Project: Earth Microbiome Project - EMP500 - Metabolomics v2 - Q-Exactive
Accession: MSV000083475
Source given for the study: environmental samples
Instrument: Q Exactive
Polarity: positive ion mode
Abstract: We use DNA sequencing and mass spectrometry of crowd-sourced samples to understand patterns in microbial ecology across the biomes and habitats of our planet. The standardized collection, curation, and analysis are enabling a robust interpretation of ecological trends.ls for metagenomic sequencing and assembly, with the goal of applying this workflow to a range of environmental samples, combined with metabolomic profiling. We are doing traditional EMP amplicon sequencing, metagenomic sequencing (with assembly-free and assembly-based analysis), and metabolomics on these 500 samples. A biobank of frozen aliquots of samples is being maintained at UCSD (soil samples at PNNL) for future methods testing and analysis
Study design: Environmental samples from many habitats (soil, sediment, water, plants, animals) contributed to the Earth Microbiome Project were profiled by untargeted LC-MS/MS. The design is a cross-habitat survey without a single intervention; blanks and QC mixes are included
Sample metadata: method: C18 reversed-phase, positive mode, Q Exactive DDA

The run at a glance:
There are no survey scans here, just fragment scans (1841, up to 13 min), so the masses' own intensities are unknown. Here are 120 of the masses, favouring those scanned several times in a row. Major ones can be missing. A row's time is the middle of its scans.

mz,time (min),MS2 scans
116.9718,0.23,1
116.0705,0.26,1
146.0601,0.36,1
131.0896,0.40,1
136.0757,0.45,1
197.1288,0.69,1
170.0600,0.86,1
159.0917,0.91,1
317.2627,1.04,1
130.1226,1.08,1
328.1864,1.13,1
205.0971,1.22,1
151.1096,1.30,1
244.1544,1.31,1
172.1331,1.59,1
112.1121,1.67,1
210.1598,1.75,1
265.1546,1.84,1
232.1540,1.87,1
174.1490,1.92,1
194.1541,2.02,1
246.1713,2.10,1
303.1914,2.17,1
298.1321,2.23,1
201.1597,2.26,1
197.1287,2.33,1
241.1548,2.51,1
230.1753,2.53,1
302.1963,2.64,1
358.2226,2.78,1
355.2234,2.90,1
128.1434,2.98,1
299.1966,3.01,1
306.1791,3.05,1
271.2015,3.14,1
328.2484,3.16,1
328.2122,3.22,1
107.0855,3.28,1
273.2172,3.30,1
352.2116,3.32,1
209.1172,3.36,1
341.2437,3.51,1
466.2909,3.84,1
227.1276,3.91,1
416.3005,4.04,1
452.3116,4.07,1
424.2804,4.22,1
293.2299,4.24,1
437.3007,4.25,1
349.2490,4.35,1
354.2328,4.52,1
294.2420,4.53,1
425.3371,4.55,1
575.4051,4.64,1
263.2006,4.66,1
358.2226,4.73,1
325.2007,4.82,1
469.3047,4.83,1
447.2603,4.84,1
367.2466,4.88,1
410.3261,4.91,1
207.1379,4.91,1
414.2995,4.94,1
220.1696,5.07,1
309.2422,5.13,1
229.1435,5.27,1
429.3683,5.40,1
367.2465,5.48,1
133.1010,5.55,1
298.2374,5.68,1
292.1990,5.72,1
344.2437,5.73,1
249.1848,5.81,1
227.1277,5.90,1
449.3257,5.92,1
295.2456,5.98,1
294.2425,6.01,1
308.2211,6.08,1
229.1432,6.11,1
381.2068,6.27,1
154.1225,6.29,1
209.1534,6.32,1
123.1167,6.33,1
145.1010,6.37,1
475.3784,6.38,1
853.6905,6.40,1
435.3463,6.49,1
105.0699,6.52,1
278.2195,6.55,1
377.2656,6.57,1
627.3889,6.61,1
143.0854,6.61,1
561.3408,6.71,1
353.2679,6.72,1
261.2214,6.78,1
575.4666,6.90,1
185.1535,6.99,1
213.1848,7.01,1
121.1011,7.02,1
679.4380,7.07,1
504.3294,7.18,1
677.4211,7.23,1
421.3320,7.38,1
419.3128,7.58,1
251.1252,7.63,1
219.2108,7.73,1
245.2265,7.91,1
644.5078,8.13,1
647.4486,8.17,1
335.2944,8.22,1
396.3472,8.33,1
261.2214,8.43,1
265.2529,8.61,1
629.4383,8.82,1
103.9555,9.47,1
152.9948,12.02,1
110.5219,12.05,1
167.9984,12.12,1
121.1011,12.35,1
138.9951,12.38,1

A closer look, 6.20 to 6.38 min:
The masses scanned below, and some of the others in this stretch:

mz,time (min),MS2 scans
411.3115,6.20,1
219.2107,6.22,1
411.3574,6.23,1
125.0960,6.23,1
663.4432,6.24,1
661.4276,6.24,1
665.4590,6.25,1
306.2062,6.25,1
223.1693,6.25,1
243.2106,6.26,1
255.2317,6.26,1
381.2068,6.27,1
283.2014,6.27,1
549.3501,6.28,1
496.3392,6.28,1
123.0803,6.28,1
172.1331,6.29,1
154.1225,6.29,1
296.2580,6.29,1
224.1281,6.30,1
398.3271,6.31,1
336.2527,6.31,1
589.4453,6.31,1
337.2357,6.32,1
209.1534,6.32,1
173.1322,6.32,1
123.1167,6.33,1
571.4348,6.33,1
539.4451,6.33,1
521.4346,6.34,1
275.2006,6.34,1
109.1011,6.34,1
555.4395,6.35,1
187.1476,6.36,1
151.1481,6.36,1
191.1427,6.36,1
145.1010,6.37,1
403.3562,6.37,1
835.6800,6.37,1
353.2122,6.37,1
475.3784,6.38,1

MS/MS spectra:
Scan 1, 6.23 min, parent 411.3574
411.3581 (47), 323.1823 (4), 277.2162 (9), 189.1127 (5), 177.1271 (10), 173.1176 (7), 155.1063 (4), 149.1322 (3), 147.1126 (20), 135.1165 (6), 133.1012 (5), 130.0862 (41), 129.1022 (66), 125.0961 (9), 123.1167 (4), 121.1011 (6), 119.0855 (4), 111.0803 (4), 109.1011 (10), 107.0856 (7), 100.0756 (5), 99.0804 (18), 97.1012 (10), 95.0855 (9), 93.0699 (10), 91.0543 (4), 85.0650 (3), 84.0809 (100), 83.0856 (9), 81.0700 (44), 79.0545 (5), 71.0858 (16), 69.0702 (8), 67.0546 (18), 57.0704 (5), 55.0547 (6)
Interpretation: Likely formula C24H46N2O3 ([M+H]+, ion C24H47N2O3+). This scan alone may not settle the call. (p = 0.78).
Peak formulas, by exact mass:
- 411.3581 = C24H47N2O3+ (precursor)
- 177.1271 = C12H17O+
- 173.1176 = C9H17O3+
- 147.1126 = C6H15N2O2+
- 135.1165 = C10H15+
- 130.0862 = C6H12NO2+
- 129.1022 = C6H13N2O+
- 125.0961 = C8H13O+
- 119.0855 = C9H11+
- 109.1011 = C8H13+
- 107.0856 = C8H11+
- 100.0756 = C5H10NO+
- 99.0804 = C6H11O+
- 97.1012 = C7H13+
- 95.0855 = C7H11+
- 93.0699 = C7H9+
- 84.0809 = C5H10N+
- 83.0856 = C6H11+
- 81.0700 = C6H9+
- 79.0545 = C6H7+
- 71.0858 = C5H11+
- 69.0702 = C5H9+
- 67.0546 = C5H7+
- 57.0704 = C4H9+
- 55.0547 = C4H7+

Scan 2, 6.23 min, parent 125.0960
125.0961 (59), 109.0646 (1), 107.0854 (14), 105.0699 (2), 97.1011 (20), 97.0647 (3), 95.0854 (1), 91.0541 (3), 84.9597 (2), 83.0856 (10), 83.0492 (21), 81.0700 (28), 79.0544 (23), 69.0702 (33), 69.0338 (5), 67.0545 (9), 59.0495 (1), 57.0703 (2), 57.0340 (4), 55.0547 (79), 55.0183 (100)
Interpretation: Ion formula C8H13O+; adduct and structure open. (p = 1.00).
Peak formulas, by exact mass:
- 125.0961 = C8H13O+ (precursor)
- 107.0854 = C8H11+ (loss of H2O)
- 97.1011 = C7H13+ (loss of CO)
- 83.0856 = C6H11+ (loss of C2H2O)
- 83.0492 = C5H7O+ (loss of C3H6)
- 81.0700 = C6H9+ (loss of C2H4O)
- 79.0544 = C6H7+ (loss of C2H6O)
- 69.0702 = C5H9+ (loss of C3H4O)
- 69.0338 = C4H5O+ (loss of C4H8)
- 67.0545 = C5H7+ (loss of C3H6O)
- 55.0547 = C4H7+ (loss of C4H6O)
- 55.0183 = C3H3O+ (loss of C5H10)

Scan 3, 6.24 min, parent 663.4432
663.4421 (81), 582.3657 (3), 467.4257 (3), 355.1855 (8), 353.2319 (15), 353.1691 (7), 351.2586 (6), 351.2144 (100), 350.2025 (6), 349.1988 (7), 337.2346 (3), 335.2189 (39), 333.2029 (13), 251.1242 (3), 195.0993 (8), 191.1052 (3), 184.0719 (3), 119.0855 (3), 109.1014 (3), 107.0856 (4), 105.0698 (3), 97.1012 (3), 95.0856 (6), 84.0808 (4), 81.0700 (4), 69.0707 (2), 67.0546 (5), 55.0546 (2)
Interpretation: Best ion formula, uncertain: C36H64NaO9+. This scan alone may not settle the call. (p = 0.73).
Peak formulas, by exact mass:
- 663.4421 = C36H64NaO9+ (precursor)
- 353.2319 = C20H33O5+
- 351.2144 = C18H32NaO5+
- 349.1988 = C18H30NaO5+
- 335.2189 = C18H32NaO4+
- 333.2029 = C18H30NaO4+
- 195.0993 = C9H16NaO3+
- 107.0856 = C8H11+
- 95.0856 = C7H11+
- 81.0700 = C6H9+
- 67.0546 = C5H7+

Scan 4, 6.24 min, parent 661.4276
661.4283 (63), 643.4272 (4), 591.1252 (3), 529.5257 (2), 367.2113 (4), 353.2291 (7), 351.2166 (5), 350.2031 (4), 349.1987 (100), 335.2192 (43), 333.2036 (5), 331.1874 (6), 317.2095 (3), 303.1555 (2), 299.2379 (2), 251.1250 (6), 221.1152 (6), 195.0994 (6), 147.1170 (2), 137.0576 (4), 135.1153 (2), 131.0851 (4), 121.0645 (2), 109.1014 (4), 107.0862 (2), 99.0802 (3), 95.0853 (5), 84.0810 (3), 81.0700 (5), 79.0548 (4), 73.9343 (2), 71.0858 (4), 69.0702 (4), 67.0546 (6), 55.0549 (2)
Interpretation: Candidate ion formulas, none certain: C36H62NaO9+ 0.23. By mass alone: 67.0546 C5H7+.

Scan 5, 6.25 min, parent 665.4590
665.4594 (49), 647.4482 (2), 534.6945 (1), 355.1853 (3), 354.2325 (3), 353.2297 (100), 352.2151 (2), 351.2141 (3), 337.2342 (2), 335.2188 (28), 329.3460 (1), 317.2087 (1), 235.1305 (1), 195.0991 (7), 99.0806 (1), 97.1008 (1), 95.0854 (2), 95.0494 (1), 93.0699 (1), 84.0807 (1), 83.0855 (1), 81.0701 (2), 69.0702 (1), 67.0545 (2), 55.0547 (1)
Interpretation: Likely formula C36H66O9 ([M+Na]+, ion C36H66NaO9+). This scan alone may not settle the call. (p = 0.70).
Peak formulas, by exact mass:
- 665.4594 = C36H66NaO9+ (precursor)
- 353.2297 = C18H34NaO5+
- 335.2188 = C18H32NaO4+
- 195.0991 = C9H16NaO3+

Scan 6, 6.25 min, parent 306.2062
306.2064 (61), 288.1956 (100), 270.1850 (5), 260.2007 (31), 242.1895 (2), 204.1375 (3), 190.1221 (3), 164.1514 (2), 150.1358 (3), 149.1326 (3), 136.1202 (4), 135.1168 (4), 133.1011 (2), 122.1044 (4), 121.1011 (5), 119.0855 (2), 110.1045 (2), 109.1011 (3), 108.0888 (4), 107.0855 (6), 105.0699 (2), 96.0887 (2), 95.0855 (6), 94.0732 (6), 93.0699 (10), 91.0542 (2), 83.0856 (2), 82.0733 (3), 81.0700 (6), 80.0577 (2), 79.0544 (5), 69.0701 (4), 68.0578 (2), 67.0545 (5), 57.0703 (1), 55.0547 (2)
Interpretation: Likely formula C18H27NO3 ([M+H]+, ion C18H28NO3+). (p = 0.82).
Peak formulas, by exact mass:
- 306.2064 = C18H28NO3+ (precursor)
- 288.1956 = C18H26NO2+ (loss of H2O)
- 270.1850 = C18H24NO+ (loss of 2 H2O)
- 260.2007 = C17H26NO+ (loss of CH2O2)
- 135.1168 = C10H15+ (loss of C8H13NO3)
- 107.0855 = C8H11+ (loss of C10H17NO3)
- 95.0855 = C7H11+
- 93.0699 = C7H9+
- 81.0700 = C6H9+
- 79.0544 = C6H7+
- 67.0545 = C5H7+
Chance of each structure:
- CCCCCC(O)C=Cc1ocnc1CCCCCCC(=O)O as [M+H-H2O]+ 0.07
- CC(CCC(=O)O)C1CCC2C3CCC(=O)NC3=CCC12C as [M+H]+ 0.03
- not listed 0.90

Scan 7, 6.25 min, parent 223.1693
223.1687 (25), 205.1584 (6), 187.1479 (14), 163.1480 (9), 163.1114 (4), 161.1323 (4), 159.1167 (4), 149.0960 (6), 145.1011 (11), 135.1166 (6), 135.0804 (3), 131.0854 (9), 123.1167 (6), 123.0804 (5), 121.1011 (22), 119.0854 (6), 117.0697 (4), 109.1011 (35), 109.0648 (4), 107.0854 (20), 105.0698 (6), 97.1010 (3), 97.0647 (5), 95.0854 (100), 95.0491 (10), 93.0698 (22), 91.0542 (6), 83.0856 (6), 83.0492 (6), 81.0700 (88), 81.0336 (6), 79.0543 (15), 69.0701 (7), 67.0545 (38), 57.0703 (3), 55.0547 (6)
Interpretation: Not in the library, but it fragments like b-Caryophyllene oxide (C=C1CCC2OC2(C)CCC2C1CC2(C)C) offset by +1.9793 = +O -CH2. (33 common, 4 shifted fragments) Ion C14H23O2+, neutral C14H22O2. The link is tentative.
Peak formulas, by exact mass:
- 223.1687 = C14H23O2+ (precursor)
- 205.1584 = C14H21O+ (loss of H2O)
- 163.1480 = C12H19+ (loss of C2H4O2)
- 163.1114 = C11H15O+ (loss of C3H8O)
- 161.1323 = C12H17+ (loss of C2H6O2)
- 159.1167 = C12H15+
- 149.0960 = C10H13O+ (loss of C4H10O)
- 145.1011 = C11H13+
- 135.1166 = C10H15+ (loss of C4H8O2)
- 135.0804 = C9H11O+ (loss of C5H12O)
- 123.1167 = C9H15+ (loss of C5H8O2)
- 123.0804 = C8H11O+ (loss of C6H12O)
- 119.0854 = C9H11+ (loss of C5H12O2)
- 117.0697 = C9H9+
- 109.1011 = C8H13+ (loss of C6H10O2)
- 109.0648 = C7H9O+ (loss of C7H14O)
- 107.0854 = C8H11+ (loss of C6H12O2)
- 105.0698 = C8H9+ (loss of C6H14O2)
- 97.1010 = C7H13+ (loss of C7H10O2)
- 97.0647 = C6H9O+ (loss of C8H14O)
- 95.0854 = C7H11+ (loss of C7H12O2)
- 95.0491 = C6H7O+ (loss of C8H16O)
- 93.0698 = C7H9+ (loss of C7H14O2)
- 91.0542 = C7H7+ (loss of C7H16O2)
- 83.0856 = C6H11+ (loss of C8H12O2)
- 83.0492 = C5H7O+ (loss of C9H16O)
- 81.0700 = C6H9+ (loss of C8H14O2)
- 81.0336 = C5H5O+ (loss of C9H18O)
- 79.0543 = C6H7+ (loss of C8H16O2)
- 69.0701 = C5H9+ (loss of C9H14O2)
- 67.0545 = C5H7+ (loss of C9H16O2)
- 57.0703 = C4H9+ (loss of C10H14O2)
- 55.0547 = C4H7+ (loss of C10H16O2)

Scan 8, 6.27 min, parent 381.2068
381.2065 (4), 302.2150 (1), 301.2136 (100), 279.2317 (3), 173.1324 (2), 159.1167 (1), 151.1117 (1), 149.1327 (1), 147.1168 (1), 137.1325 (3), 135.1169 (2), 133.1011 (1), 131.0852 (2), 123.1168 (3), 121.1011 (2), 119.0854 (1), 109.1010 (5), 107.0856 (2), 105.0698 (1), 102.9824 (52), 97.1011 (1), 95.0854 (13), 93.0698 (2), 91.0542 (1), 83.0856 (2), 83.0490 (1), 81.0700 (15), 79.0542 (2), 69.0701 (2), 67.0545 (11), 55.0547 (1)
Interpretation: By mass alone: 109.1010 C8H13+, 95.0854 C7H11+, 81.0700 C6H9+, 67.0545 C5H7+.

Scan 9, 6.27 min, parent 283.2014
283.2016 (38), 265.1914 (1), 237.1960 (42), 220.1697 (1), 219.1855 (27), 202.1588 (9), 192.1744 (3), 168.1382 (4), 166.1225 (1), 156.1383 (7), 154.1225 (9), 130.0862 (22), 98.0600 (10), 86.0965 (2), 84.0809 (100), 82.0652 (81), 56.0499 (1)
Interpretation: Ion formula C15H27N2O3+; adduct and structure open. (p = 0.96). Class: Carboxylic acids and derivatives.
Peak formulas, by exact mass:
- 283.2016 = C15H27N2O3+ (precursor)
- 237.1960 = C14H25N2O+ (loss of CH2O2)
- 219.1855 = C14H23N2+ (loss of CH2O2 + H2O)
- 202.1588 = C14H20N+
- 156.1383 = C9H18NO+ (loss of C6H9NO2)
- 154.1225 = C9H16NO+ (loss of C6H11NO2)
- 130.0862 = C6H12NO2+ (loss of C9H15NO)
- 98.0600 = C5H8NO+ (loss of C10H19NO2)
- 84.0809 = C5H10N+ (loss of C10H17NO3)
- 82.0652 = C5H8N+

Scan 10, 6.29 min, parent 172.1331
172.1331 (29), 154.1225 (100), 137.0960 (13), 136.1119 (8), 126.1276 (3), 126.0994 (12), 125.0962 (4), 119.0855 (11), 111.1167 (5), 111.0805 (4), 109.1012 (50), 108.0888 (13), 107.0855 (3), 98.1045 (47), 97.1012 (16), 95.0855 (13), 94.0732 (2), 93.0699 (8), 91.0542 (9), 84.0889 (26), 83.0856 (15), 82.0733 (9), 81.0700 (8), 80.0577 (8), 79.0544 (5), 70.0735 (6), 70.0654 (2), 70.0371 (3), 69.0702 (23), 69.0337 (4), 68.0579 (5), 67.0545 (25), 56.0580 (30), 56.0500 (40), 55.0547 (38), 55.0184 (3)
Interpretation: Likely formula C9H17NO2 ([M+H]+, ion C9H18NO2+). (p = 0.72).
Peak formulas, by exact mass:
- 172.1331 = C9H18NO2+ (precursor)
- 154.1225 = C9H16NO+ (loss of H2O)
- 137.0960 = C9H13O+ (loss of H2O + NH3)
- 136.1119 = C9H14N+ (loss of 2 H2O)
- 119.0855 = C9H11+ (loss of 2 H2O + NH3)
- 111.1167 = C8H15+ (loss of CH3NO2)
- 109.1012 = C8H13+ (loss of CH5NO2)
- 97.1012 = C7H13+ (loss of C2H5NO2)
- 95.0855 = C7H11+ (loss of C2H7NO2)
- 93.0699 = C7H9+
- 91.0542 = C7H7+
- 83.0856 = C6H11+ (loss of C3H7NO2)
- 81.0700 = C6H9+ (loss of C3H9NO2)
- 79.0544 = C6H7+
- 69.0702 = C5H9+ (loss of C4H9NO2)
- 67.0545 = C5H7+ (loss of C4H11NO2)
- 56.0500 = C3H6N+ (loss of C6H12O2)
- 55.0547 = C4H7+ (loss of C5H11NO2)

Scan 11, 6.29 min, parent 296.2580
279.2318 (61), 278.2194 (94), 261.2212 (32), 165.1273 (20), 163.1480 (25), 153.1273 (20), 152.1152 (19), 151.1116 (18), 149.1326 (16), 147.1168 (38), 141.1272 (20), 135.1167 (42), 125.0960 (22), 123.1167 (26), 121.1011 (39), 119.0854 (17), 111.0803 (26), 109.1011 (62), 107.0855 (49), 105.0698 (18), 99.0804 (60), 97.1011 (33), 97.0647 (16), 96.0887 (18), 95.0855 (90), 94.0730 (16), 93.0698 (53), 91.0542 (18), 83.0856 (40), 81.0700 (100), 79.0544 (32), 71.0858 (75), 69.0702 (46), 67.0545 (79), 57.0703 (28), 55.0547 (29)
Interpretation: Best ion formula, uncertain: C18H34NO2+. (p = 0.71).
Peak formulas, by exact mass:
- 279.2318 = C18H31O2+ (loss of NH3)
- 261.2212 = C18H29O+ (loss of H2O + NH3)
- 165.1273 = C11H17O+ (loss of C7H17NO)
- 163.1480 = C12H19+ (loss of C6H15NO2)
- 153.1273 = C10H17O+ (loss of C8H17NO)
- 151.1116 = C10H15O+ (loss of C8H19NO)
- 149.1326 = C11H17+ (loss of C7H17NO2)
- 147.1168 = C11H15+
- 141.1272 = C9H17O+ (loss of C9H17NO)
- 135.1167 = C10H15+ (loss of C8H19NO2)
- 125.0960 = C8H13O+ (loss of C10H21NO)
- 123.1167 = C9H15+ (loss of C9H19NO2)
- 119.0854 = C9H11+
- 111.0803 = C7H11O+ (loss of C11H23NO)
- 109.1011 = C8H13+ (loss of C10H21NO2)
- 107.0855 = C8H11+ (loss of C10H23NO2)
- 105.0698 = C8H9+
- 99.0804 = C6H11O+ (loss of C12H23NO)
- 97.1011 = C7H13+ (loss of C11H21NO2)
- 97.0647 = C6H9O+ (loss of C12H25NO)
- 95.0855 = C7H11+
- 93.0698 = C7H9+
- 91.0542 = C7H7+
- 83.0856 = C6H11+
- 81.0700 = C6H9+
- 79.0544 = C6H7+
- 71.0858 = C5H11+
- 69.0702 = C5H9+
- 67.0545 = C5H7+
- 57.0703 = C4H9+
- 55.0547 = C4H7+

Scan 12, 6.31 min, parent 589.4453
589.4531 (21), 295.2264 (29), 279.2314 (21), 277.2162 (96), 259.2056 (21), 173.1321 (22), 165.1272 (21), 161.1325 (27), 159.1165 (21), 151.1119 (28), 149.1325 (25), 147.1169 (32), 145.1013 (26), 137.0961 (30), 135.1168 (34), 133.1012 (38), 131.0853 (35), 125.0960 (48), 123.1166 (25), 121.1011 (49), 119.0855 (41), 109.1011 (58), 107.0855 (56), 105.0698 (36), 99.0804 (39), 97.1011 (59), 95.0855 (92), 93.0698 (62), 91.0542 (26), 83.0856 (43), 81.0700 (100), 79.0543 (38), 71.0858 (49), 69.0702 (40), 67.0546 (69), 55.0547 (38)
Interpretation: Ion formula C36H61O6+; adduct and structure open. (p = 0.99).
Peak formulas, by exact mass:
- 589.4531 = C36H61O6+ (precursor)
- 295.2264 = C18H31O3+
- 279.2314 = C18H31O2+
- 277.2162 = C18H29O2+
- 259.2056 = C18H27O+
- 173.1321 = C13H17+
- 165.1272 = C11H17O+
- 161.1325 = C12H17+
- 159.1165 = C12H15+
- 151.1119 = C10H15O+
- 149.1325 = C11H17+
- 147.1169 = C11H15+
- 145.1013 = C11H13+
- 137.0961 = C9H13O+
- 135.1168 = C10H15+
- 131.0853 = C10H11+
- 125.0960 = C8H13O+
- 123.1166 = C9H15+
- 119.0855 = C9H11+
- 109.1011 = C8H13+
- 107.0855 = C8H11+
- 105.0698 = C8H9+
- 99.0804 = C6H11O+
- 97.1011 = C7H13+
- 95.0855 = C7H11+
- 93.0698 = C7H9+
- 91.0542 = C7H7+
- 83.0856 = C6H11+
- 81.0700 = C6H9+
- 79.0543 = C6H7+
- 71.0858 = C5H11+
- 69.0702 = C5H9+
- 67.0546 = C5H7+
- 55.0547 = C4H7+

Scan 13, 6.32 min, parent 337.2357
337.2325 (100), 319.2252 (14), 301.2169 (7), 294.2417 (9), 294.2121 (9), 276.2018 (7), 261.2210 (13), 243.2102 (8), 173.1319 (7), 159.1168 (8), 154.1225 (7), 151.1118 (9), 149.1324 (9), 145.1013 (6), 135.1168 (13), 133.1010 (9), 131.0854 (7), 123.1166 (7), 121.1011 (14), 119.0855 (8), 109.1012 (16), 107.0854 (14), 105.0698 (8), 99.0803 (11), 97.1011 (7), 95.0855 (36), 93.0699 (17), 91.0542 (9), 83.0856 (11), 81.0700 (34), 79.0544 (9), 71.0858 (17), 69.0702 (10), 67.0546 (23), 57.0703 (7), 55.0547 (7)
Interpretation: Mass differences fit H2O to 319.2252. By mass alone: 173.1319 C13H17+, 159.1168 C12H15+, 151.1118 C10H15O+, 149.1324 C11H17+, 145.1013 C11H13+, 135.1168 C10H15+, 131.0854 C10H11+, 123.1166 C9H15+, 119.0855 C9H11+, 109.1012 C8H13+, 107.0854 C8H11+, 105.0698 C8H9+, 99.0803 C6H11O+, 97.1011 C7H13+, 95.0855 C7H11+, 93.0699 C7H9+, 91.0542 C7H7+, 83.0856 C6H11+, 81.0700 C6H9+, 79.0544 C6H7+, 71.0858 C5H11+, 69.0702 C5H9+, 67.0546 C5H7+, 57.0703 C4H9+, 55.0547 C4H7+.

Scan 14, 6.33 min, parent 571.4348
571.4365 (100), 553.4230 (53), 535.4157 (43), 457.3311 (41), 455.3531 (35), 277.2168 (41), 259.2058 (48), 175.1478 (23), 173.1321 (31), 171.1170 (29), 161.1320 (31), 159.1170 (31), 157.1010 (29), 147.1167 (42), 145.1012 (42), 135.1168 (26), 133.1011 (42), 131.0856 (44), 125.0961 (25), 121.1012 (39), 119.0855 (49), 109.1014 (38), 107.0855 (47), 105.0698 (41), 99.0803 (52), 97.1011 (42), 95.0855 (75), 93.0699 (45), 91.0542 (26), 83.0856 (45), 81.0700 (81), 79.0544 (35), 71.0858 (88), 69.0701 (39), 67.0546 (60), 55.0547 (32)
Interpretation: Ion formula C36H59O5+; adduct and structure open. (p = 0.95).
Peak formulas, by exact mass:
- 571.4365 = C36H59O5+ (precursor)
- 535.4157 = C36H55O3+ (loss of 2 H2O)
- 457.3311 = C29H45O4+ (loss of C7H14O)
- 455.3531 = C30H47O3+ (loss of C6H12O2)
- 277.2168 = C18H29O2+
- 259.2058 = C18H27O+
- 175.1478 = C13H19+
- 173.1321 = C13H17+
- 171.1170 = C13H15+
- 161.1320 = C12H17+
- 159.1170 = C12H15+
- 157.1010 = C12H13+
- 147.1167 = C11H15+
- 145.1012 = C11H13+
- 135.1168 = C10H15+
- 131.0856 = C10H11+
- 125.0961 = C8H13O+
- 119.0855 = C9H11+
- 109.1014 = C8H13+
- 107.0855 = C8H11+
- 105.0698 = C8H9+
- 99.0803 = C6H11O+
- 97.1011 = C7H13+
- 95.0855 = C7H11+
- 93.0699 = C7H9+
- 91.0542 = C7H7+
- 83.0856 = C6H11+
- 81.0700 = C6H9+
- 79.0544 = C6H7+
- 71.0858 = C5H11+
- 69.0701 = C5H9+
- 67.0546 = C5H7+
- 55.0547 = C4H7+

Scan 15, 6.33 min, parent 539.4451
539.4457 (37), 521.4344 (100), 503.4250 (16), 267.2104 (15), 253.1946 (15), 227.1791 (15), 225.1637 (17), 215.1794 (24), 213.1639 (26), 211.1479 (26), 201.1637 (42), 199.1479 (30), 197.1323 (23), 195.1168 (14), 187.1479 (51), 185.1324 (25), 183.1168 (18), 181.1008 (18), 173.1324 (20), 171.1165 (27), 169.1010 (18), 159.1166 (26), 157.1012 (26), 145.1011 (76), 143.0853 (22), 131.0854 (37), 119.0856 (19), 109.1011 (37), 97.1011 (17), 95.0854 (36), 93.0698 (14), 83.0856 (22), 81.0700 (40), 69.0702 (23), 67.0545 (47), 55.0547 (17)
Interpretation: Best ion formula, uncertain: C36H59O3+. (p = 0.78).
Peak formulas, by exact mass:
- 539.4457 = C36H59O3+ (precursor)
- 521.4344 = C36H57O2+ (loss of H2O)
- 503.4250 = C36H55O+ (loss of 2 H2O)
- 267.2104 = C20H27+
- 253.1946 = C19H25+
- 227.1791 = C17H23+
- 225.1637 = C17H21+
- 215.1794 = C16H23+
- 213.1639 = C16H21+
- 211.1479 = C16H19+
- 201.1637 = C15H21+
- 199.1479 = C15H19+
- 197.1323 = C15H17+
- 195.1168 = C15H15+
- 187.1479 = C14H19+
- 185.1324 = C14H17+
- 183.1168 = C14H15+
- 181.1008 = C14H13+
- 173.1324 = C13H17+
- 171.1165 = C13H15+
- 169.1010 = C13H13+
- 159.1166 = C12H15+
- 157.1012 = C12H13+
- 145.1011 = C11H13+
- 143.0853 = C11H11+
- 131.0854 = C10H11+
- 119.0856 = C9H11+
- 109.1011 = C8H13+
- 97.1011 = C7H13+
- 95.0854 = C7H11+
- 93.0698 = C7H9+
- 83.0856 = C6H11+
- 81.0700 = C6H9+
- 69.0702 = C5H9+
- 67.0545 = C5H7+
- 55.0547 = C4H7+

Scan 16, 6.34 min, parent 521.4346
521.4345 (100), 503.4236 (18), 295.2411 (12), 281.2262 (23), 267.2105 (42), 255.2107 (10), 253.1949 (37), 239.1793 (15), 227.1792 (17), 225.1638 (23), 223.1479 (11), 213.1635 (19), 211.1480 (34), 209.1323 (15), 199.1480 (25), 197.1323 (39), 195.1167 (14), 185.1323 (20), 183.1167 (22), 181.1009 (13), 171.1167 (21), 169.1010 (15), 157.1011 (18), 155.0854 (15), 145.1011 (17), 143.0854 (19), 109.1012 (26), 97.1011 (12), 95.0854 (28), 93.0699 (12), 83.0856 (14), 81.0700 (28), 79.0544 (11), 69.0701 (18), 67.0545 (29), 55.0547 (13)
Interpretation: Best ion formula, uncertain: C36H57O2+. Another ion of the same compound would help confirm this. (p = 0.75).
Peak formulas, by exact mass:
- 521.4345 = C36H57O2+ (precursor)
- 503.4236 = C36H55O+ (loss of H2O)
- 295.2411 = C22H31+
- 281.2262 = C21H29+
- 267.2105 = C20H27+
- 255.2107 = C19H27+
- 253.1949 = C19H25+
- 239.1793 = C18H23+
- 227.1792 = C17H23+
- 225.1638 = C17H21+
- 223.1479 = C17H19+
- 213.1635 = C16H21+
- 211.1480 = C16H19+
- 209.1323 = C16H17+
- 199.1480 = C15H19+
- 197.1323 = C15H17+
- 195.1167 = C15H15+
- 185.1323 = C14H17+
- 183.1167 = C14H15+
- 181.1009 = C14H13+
- 171.1167 = C13H15+
- 169.1010 = C13H13+
- 157.1011 = C12H13+
- 155.0854 = C12H11+
- 145.1011 = C11H13+
- 143.0854 = C11H11+
- 109.1012 = C8H13+
- 97.1011 = C7H13+
- 95.0854 = C7H11+
- 93.0699 = C7H9+
- 83.0856 = C6H11+
- 81.0700 = C6H9+
- 79.0544 = C6H7+
- 69.0701 = C5H9+
- 67.0545 = C5H7+
- 55.0547 = C4H7+

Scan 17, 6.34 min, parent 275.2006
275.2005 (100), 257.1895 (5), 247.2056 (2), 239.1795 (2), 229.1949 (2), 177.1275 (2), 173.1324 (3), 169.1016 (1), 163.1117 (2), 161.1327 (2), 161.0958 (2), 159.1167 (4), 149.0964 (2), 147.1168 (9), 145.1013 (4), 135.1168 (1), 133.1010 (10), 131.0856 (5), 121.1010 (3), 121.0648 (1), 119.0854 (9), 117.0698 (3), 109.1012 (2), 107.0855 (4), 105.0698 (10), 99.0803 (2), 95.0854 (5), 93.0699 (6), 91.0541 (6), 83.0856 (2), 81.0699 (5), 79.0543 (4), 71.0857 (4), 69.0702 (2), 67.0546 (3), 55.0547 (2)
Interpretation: Ion formula C18H27O2+; adduct and structure open. (p = 1.00). Class: Fatty Acyls.
Peak formulas, by exact mass:
- 275.2005 = C18H27O2+ (precursor)
- 257.1895 = C18H25O+ (loss of H2O)
- 247.2056 = C17H27O+ (loss of CO)
- 239.1795 = C18H23+ (loss of 2 H2O)
- 229.1949 = C17H25+ (loss of CH2O2)
- 177.1275 = C12H17O+ (loss of C6H10O)
- 173.1324 = C13H17+ (loss of C5H10O2)
- 163.1117 = C11H15O+ (loss of C7H12O)
- 161.1327 = C12H17+ (loss of C6H10O2)
- 161.0958 = C11H13O+ (loss of C7H14O)
- 159.1167 = C12H15+ (loss of C6H12O2)
- 149.0964 = C10H13O+ (loss of C8H14O)
- 147.1168 = C11H15+ (loss of C7H12O2)
- 145.1013 = C11H13+ (loss of C7H14O2)
- 135.1168 = C10H15+ (loss of C8H12O2)
- 131.0856 = C10H11+ (loss of C8H16O2)
- 121.0648 = C8H9O+ (loss of C10H18O)
- 119.0854 = C9H11+ (loss of C9H16O2)
- 117.0698 = C9H9+ (loss of C9H18O2)
- 109.1012 = C8H13+ (loss of C10H14O2)
- 107.0855 = C8H11+ (loss of C10H16O2)
- 105.0698 = C8H9+ (loss of C10H18O2)
- 99.0803 = C6H11O+ (loss of C12H16O)
- 95.0854 = C7H11+ (loss of C11H16O2)
- 93.0699 = C7H9+ (loss of C11H18O2)
- 91.0541 = C7H7+ (loss of C11H20O2)
- 83.0856 = C6H11+ (loss of C12H16O2)
- 81.0699 = C6H9+ (loss of C12H18O2)
- 79.0543 = C6H7+ (loss of C12H20O2)
- 71.0857 = C5H11+
- 69.0702 = C5H9+
- 67.0546 = C5H7+
- 55.0547 = C4H7+

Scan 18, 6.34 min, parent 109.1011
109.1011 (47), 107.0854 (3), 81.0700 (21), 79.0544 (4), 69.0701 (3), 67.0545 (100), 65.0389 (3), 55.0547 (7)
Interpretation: Ion formula C8H13+; adduct and structure open. (p = 1.00).
Peak formulas, by exact mass:
- 109.1011 = C8H13+ (precursor)
- 81.0700 = C6H9+ (loss of C2H4)
- 67.0545 = C5H7+ (loss of C3H6)
- 55.0547 = C4H7+ (loss of C4H6)

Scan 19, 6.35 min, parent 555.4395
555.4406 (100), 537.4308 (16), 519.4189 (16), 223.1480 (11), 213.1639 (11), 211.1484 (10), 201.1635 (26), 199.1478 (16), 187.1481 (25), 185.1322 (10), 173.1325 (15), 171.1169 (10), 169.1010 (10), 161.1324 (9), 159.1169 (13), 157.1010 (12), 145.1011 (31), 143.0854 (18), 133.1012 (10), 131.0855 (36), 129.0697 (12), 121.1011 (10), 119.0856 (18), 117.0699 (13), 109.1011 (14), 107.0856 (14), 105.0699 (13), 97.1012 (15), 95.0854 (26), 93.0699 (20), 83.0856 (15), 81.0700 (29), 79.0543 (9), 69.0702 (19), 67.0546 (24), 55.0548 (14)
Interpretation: Ion formula C36H59O4+; adduct and structure open. (p = 0.95).
Peak formulas, by exact mass:
- 555.4406 = C36H59O4+ (precursor)
- 537.4308 = C36H57O3+ (loss of H2O)
- 519.4189 = C36H55O2+ (loss of 2 H2O)
- 223.1480 = C17H19+
- 213.1639 = C16H21+
- 211.1484 = C16H19+
- 201.1635 = C15H21+
- 199.1478 = C15H19+
- 187.1481 = C14H19+
- 185.1322 = C14H17+
- 173.1325 = C13H17+
- 171.1169 = C13H15+
- 169.1010 = C13H13+
- 161.1324 = C12H17+
- 159.1169 = C12H15+
- 157.1010 = C12H13+
- 145.1011 = C11H13+
- 143.0854 = C11H11+
- 131.0855 = C10H11+
- 129.0697 = C10H9+
- 119.0856 = C9H11+
- 117.0699 = C9H9+
- 109.1011 = C8H13+
- 107.0856 = C8H11+
- 105.0699 = C8H9+
- 97.1012 = C7H13+
- 95.0854 = C7H11+
- 93.0699 = C7H9+
- 83.0856 = C6H11+
- 81.0700 = C6H9+
- 79.0543 = C6H7+
- 69.0702 = C5H9+
- 67.0546 = C5H7+
- 55.0548 = C4H7+

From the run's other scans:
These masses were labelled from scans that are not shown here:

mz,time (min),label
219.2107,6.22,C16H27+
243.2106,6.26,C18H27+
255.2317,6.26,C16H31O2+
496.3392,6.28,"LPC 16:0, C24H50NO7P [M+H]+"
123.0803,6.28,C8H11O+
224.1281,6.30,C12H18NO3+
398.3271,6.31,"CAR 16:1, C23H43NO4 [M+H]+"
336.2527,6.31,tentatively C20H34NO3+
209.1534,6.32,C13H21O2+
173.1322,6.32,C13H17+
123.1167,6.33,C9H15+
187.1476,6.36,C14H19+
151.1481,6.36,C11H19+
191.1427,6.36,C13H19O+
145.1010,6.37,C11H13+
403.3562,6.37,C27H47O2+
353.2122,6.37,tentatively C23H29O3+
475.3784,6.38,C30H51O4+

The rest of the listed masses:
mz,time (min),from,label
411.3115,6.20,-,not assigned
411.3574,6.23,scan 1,probably C24H46N2O3 [M+H]+
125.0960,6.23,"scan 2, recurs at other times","C8H13O+ (perhaps background, or a peak's tail)"
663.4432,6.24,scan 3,tentatively C36H64NaO9+
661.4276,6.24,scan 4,not assigned
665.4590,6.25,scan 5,probably C36H66O9 [M+Na]+
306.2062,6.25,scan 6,probably C18H27NO3 [M+H]+
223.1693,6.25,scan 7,C14H23O2+
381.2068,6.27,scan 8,not assigned
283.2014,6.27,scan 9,C15H27N2O3+
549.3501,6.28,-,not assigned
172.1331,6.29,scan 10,probably C9H17NO2 [M+H]+
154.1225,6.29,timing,probably [M+H-H2O]+ of the molecule that gives 172.1331 (C9H17NO2)
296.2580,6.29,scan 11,tentatively C18H34NO2+
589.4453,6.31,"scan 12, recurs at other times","C36H61O6+ (perhaps background, or a peak's tail)"
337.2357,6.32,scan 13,not assigned
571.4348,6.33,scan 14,C36H59O5+
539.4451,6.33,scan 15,tentatively C36H59O3+
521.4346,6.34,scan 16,tentatively C36H57O2+
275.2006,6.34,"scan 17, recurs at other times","C18H27O2+ (perhaps background, or a peak's tail)"
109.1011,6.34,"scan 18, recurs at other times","C8H13+ (perhaps background, or a peak's tail)"
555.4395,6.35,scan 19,C36H59O4+
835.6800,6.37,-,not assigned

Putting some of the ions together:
- At 6.29 min, 2 masses probably come from one molecule, C9H17NO2: 172.1331 [M+H]+ and 154.1225 [M+H-H2O]+.